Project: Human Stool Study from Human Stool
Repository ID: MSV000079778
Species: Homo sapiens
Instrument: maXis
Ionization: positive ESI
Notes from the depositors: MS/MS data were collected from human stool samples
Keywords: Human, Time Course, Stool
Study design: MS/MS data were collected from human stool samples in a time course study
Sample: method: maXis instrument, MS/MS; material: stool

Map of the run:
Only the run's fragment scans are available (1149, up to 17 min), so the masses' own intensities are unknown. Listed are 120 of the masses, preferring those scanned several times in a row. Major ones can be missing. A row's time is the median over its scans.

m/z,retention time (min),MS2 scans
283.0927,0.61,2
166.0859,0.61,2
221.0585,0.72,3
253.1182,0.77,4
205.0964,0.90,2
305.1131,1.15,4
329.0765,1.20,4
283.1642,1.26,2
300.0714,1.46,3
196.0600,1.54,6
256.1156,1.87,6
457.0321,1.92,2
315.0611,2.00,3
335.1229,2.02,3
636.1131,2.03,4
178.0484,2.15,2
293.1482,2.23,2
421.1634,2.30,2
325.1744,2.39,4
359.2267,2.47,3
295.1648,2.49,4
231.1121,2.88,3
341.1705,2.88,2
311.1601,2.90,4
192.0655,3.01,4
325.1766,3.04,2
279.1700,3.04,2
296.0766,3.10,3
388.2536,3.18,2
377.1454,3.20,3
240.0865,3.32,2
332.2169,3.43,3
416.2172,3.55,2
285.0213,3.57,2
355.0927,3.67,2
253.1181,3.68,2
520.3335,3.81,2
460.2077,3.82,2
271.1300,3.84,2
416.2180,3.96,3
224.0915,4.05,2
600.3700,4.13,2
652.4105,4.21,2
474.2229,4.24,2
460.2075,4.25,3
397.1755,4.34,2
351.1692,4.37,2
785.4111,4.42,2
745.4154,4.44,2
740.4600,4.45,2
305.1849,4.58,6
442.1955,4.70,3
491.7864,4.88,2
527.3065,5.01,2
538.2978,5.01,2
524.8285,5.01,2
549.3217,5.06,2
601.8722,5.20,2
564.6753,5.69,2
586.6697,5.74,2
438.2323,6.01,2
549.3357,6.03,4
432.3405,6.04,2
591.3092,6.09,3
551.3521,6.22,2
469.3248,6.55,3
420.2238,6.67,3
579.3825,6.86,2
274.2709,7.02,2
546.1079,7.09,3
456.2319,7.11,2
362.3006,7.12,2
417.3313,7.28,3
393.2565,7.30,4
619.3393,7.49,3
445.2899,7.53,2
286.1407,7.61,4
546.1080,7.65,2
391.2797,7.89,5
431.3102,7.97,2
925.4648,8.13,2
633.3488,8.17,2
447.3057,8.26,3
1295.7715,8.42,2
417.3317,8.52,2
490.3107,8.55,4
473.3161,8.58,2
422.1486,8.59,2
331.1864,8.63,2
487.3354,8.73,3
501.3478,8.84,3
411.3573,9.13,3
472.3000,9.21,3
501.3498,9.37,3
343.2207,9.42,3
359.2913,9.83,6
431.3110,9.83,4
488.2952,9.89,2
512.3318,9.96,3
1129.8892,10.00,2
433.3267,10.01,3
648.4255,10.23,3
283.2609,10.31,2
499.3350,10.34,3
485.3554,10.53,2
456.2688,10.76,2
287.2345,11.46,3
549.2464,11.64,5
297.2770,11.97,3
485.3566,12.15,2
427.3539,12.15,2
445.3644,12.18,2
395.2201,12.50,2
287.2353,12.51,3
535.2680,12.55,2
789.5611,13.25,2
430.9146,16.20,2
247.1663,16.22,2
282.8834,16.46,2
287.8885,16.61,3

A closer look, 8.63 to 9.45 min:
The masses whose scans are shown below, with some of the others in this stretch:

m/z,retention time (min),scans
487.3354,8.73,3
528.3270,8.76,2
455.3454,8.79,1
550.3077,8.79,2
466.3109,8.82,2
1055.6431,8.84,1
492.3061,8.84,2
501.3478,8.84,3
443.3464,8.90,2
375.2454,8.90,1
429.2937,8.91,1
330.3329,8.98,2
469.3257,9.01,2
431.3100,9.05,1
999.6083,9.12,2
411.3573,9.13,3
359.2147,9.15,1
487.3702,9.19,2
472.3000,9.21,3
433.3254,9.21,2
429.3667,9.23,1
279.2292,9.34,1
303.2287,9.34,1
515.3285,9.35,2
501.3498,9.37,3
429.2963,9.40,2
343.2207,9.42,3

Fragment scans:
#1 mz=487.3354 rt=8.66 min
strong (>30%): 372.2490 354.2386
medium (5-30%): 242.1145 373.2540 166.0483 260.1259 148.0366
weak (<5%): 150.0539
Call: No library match. Formula candidates: C25H47N2O7+, score 0.17.

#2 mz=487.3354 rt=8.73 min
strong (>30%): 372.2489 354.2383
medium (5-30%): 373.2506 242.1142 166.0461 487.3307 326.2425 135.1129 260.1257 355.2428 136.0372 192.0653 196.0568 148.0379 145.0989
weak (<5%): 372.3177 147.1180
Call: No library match. Formula candidates: C25H47N2O7+, score 0.08.

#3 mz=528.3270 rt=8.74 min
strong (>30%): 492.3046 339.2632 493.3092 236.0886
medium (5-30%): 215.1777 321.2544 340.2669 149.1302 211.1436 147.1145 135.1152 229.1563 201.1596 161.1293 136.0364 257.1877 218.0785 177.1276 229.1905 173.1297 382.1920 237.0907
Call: Ion formula C31H46NO6+; adduct and structure open. A better scan would help confirm this.

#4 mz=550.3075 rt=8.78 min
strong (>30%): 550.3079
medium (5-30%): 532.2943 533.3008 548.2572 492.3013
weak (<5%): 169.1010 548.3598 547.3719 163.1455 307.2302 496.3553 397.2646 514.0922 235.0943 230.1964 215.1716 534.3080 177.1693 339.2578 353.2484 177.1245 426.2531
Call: Ion formula C31H45NNaO6+; adduct and structure open. Another ion of the same compound would help confirm this.

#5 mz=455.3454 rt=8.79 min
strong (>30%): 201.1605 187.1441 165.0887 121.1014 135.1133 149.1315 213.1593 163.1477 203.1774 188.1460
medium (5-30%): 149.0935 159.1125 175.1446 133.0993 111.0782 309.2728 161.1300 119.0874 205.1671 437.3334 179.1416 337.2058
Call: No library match. No formula scored well. Neutral losses: H2O to 437.3334.

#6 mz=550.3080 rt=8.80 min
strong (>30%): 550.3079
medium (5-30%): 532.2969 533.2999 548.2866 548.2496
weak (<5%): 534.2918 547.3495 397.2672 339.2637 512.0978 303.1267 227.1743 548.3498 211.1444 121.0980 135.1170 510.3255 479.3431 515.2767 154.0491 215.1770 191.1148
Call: Ion formula probably C31H45NNaO6+. Another ion of the same compound would help confirm this.

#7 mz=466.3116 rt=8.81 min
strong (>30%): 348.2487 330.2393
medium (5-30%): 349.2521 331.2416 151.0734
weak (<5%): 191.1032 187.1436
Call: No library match. Formula candidates: C21H44N3O8+, score 0.10.

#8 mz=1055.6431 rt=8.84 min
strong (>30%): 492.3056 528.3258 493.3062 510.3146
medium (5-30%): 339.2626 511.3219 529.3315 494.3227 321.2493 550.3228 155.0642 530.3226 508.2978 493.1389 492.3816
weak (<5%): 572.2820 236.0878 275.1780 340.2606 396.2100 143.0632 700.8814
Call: Ion formula probably C62H91N2O12+. Another ion of the same compound would help confirm this.
Peak formulas, by exact mass:
m/z 339.2626 C19H35N2O3+
m/z 492.3816 C33H50NO2+
m/z 494.3227 C31H44NO4+
m/z 508.2978 C38H38N+
m/z 510.3146 C38H40N+

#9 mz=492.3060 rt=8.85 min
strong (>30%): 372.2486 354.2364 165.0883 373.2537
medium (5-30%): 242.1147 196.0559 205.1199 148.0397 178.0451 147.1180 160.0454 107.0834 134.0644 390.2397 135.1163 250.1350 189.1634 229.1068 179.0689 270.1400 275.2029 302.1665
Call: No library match. Formula candidates: C26H42N3O6+, score 0.15.

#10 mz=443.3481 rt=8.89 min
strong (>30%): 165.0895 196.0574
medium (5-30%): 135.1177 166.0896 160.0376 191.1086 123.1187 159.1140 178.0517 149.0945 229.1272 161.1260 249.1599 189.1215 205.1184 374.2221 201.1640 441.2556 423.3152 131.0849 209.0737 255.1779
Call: Ion formula probably C29H47O3+. The call may need more than this one scan. Some main peaks are unassigned, so the spectrum may be mixed.

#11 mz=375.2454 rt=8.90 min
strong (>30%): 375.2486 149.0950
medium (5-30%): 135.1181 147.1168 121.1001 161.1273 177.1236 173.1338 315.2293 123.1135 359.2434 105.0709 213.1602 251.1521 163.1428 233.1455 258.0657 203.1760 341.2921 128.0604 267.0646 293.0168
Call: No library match. No formula scored well. Fragments with one fitting formula: 163.1428 C7H19N2O2+, 135.1181 C10H15+.

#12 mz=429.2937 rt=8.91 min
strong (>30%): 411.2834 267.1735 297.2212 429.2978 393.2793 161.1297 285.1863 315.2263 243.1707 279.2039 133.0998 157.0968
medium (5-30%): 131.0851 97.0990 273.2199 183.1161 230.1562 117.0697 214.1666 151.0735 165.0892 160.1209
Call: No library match. Formula candidates: C22H41N2O6+, score 0.47. Neutral losses: H2O to 411.2834.

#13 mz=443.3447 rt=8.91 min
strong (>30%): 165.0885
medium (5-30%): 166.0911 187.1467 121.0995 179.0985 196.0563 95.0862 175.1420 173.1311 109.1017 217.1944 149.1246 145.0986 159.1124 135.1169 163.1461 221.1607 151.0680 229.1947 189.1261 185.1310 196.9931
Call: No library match. No formula scored well. Fragments with one fitting formula: 95.0862 C7H11+.

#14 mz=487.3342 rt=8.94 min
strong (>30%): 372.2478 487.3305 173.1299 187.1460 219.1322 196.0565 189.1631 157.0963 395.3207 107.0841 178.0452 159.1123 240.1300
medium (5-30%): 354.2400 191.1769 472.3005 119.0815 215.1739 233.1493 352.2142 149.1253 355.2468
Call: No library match. No formula scored well.

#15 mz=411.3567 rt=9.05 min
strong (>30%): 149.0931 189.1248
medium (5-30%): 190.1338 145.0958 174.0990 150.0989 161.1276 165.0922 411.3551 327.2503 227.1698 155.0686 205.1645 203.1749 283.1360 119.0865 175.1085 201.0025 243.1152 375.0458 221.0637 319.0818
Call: A weak lead: FA 18:1 amide of lysine, C24H46N2O3, [M+H]+. A better scan would help confirm this.
Peak formulas, by exact mass:
m/z 119.0865 C9H11+
m/z 145.0958 C6H13N2O2+
m/z 149.0931 C5H13N2O3+
m/z 155.0686 C8H11O3+
m/z 161.1276 C7H17N2O2+
m/z 165.0922 C10H13O2+
m/z 175.1085 C7H15N2O3+
m/z 189.1248 C8H17N2O3+
m/z 203.1749 C10H23N2O2+
m/z 411.3551 precursor

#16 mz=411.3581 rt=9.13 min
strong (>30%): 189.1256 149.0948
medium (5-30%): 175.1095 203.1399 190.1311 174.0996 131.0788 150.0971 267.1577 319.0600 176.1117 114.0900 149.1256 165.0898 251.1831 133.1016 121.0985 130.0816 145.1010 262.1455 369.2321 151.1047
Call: Likely the lipid FA 18:1 amide of lysine (C24H46N2O3, [M+H]+).
Peak formulas, by exact mass:
m/z 114.0900 C6H12NO+
m/z 121.0985 C4H13N2O2+
m/z 133.1016 C10H13+
m/z 145.1010 C11H13+
m/z 149.0948 C10H13O+
m/z 165.0898 C10H13O2+
m/z 175.1095 C7H15N2O3+
m/z 203.1399 C9H19N2O3+

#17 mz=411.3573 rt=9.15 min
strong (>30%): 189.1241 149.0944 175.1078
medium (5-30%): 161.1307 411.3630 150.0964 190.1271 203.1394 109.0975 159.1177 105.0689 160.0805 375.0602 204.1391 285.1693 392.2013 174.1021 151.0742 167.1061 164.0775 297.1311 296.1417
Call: Likely the lipid FA 18:1 amide of lysine (C24H46N2O3, [M+H]+).
Peak formulas, by exact mass:
m/z 105.0689 C8H9+
m/z 149.0944 C10H13O+
m/z 151.0742 C9H11O2+
m/z 159.1177 C12H15+
m/z 161.1307 C12H17+
m/z 167.1061 C10H15O2+
m/z 175.1078 C7H15N2O3+
m/z 189.1241 C8H17N2O3+
m/z 203.1394 C9H19N2O3+
m/z 204.1391 C13H18NO+
m/z 411.3630 precursor

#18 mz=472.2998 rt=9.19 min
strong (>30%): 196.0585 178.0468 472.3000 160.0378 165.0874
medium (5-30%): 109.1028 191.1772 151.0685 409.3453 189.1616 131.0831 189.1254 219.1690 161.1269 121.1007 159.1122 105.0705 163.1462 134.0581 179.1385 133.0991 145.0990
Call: Ion formula probably C28H42NO5+. A better scan would help confirm this.
Peak formulas, by exact mass:
m/z 105.0705 C8H9+
m/z 109.1028 C8H13+
m/z 121.1007 C9H13+
m/z 160.0378 C9H6NO2+
m/z 189.1254 C13H17O+
m/z 189.1616 C14H21+
m/z 191.1772 C14H23+
m/z 196.0585 C9H10NO4+

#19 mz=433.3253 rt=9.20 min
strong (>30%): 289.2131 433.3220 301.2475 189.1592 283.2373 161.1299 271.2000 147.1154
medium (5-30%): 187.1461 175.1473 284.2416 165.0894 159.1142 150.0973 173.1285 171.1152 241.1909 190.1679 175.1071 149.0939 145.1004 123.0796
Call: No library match. Formula candidates: C22H45N2O6+, score 0.22.

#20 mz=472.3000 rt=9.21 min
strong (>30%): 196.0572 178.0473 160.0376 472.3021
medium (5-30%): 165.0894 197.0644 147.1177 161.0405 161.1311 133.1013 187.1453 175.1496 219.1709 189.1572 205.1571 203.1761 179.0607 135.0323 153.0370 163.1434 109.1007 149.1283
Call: Ion formula probably C28H42NO5+. A better scan would help confirm this. Some main peaks are unassigned, so the spectrum may be mixed.

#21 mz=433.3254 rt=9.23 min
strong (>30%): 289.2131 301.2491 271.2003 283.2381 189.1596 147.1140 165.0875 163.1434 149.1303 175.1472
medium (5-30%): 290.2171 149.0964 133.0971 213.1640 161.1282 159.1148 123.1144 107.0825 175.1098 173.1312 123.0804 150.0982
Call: Ion formula probably C27H45O4+. A better scan would help confirm this. Some main peaks are unassigned, so the spectrum may be mixed.

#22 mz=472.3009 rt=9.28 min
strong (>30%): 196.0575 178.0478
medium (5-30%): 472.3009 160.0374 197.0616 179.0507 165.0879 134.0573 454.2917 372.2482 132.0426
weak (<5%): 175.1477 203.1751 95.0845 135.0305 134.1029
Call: Ion formula probably C28H42NO5+. A better scan would help confirm this.

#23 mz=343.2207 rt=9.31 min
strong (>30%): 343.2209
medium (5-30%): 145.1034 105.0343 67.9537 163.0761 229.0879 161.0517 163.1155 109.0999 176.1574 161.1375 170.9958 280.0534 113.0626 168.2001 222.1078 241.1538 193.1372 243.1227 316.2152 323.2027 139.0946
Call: Ion formula probably C20H32NaO3+. Another ion of the same compound would help confirm this.

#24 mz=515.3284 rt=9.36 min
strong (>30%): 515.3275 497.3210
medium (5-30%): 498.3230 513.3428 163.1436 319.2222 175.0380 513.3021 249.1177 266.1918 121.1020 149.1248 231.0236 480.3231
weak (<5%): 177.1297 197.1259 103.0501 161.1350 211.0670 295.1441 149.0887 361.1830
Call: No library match. No formula scored well. Neutral losses: H2O to 497.3210. Fragments with one fitting formula: 121.1020 C9H13+.

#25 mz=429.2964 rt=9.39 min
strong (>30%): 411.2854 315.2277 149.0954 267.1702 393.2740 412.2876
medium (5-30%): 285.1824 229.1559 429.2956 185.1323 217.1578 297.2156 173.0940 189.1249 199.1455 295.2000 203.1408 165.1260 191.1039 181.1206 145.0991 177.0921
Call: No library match. Formula candidates: C22H41N2O6+, score 0.72; C25H42NaO4+, score 0.18. Top candidate: [M+H]+ of C22H40N2O6. Assuming C22H41N2O6+: peaks explained: 411.2854 C22H39N2O5+, 393.2740 C22H37N2O4+, 315.2277 C16H31N2O4+, 297.2156 C16H29N2O3+, 295.2000 C16H27N2O3+, 267.1702 C14H23N2O3+, 229.1559 C11H21N2O3+, 217.1578 C15H21O+, 199.1455 C10H19N2O2+, 191.1039 C7H15N2O4+, 189.1249 C8H17N2O3+, 185.1323 C14H17+, 181.1206 C11H17O2+, 177.0921 C11H13O2+, 173.0940 C7H13N2O3+, 165.1260 C11H17O+, 149.0954 C10H13O+, 145.0991 C6H13N2O2+. Neutral losses: H2O to 411.2854, 2 H2O to 393.2740.

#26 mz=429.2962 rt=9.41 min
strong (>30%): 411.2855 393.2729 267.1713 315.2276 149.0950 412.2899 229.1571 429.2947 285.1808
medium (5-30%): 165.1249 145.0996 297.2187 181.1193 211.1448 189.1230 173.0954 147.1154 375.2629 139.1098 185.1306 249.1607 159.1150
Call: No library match. Formula candidates: C22H41N2O6+, score 0.77. Top candidate: [M+H]+ of C22H40N2O6. Assuming C22H41N2O6+: fragment formulas: 411.2855 C22H39N2O5+, 393.2729 C22H37N2O4+, 375.2629 C22H35N2O3+, 315.2276 C16H31N2O4+, 285.1808 C14H25N2O4+, 211.1448 C11H19N2O2+, 189.1230 C8H17N2O3+, 181.1193 C6H17N2O4+, 173.0954 C12H13O+, 165.1249 C6H17N2O3+, 159.1150 C12H15+, 149.0950 C10H13O+, 147.1154 C11H15+, 145.0996 C11H13+. Neutral losses: H2O to 411.2855, 2 H2O to 393.2729, 3 H2O to 375.2629.

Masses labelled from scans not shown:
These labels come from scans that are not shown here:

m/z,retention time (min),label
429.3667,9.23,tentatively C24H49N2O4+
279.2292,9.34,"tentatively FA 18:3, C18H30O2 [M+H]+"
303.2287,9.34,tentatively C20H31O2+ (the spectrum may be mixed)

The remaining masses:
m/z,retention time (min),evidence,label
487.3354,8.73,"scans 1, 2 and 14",unknown
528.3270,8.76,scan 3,probably C31H46NO6+
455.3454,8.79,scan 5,unknown
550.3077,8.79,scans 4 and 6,probably C31H45NNaO6+
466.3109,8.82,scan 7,unknown
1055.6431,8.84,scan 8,tentatively C62H91N2O12+
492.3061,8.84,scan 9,unknown
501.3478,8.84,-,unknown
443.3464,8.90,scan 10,tentatively C29H47O3+ (the spectrum may be mixed)
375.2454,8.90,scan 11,unknown
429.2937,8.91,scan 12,unknown
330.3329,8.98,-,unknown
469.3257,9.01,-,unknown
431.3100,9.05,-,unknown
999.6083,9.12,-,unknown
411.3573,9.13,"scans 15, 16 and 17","likely FA 18:1 amide of lysine, C24H46N2O3 [M+H]+"
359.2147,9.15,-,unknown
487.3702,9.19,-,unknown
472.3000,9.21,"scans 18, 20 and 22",tentatively C28H42NO5+
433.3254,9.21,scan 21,tentatively C27H45O4+ (the spectrum may be mixed)
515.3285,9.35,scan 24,unknown
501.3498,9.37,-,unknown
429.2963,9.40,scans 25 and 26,unknown
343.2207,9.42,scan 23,tentatively C20H32NaO3+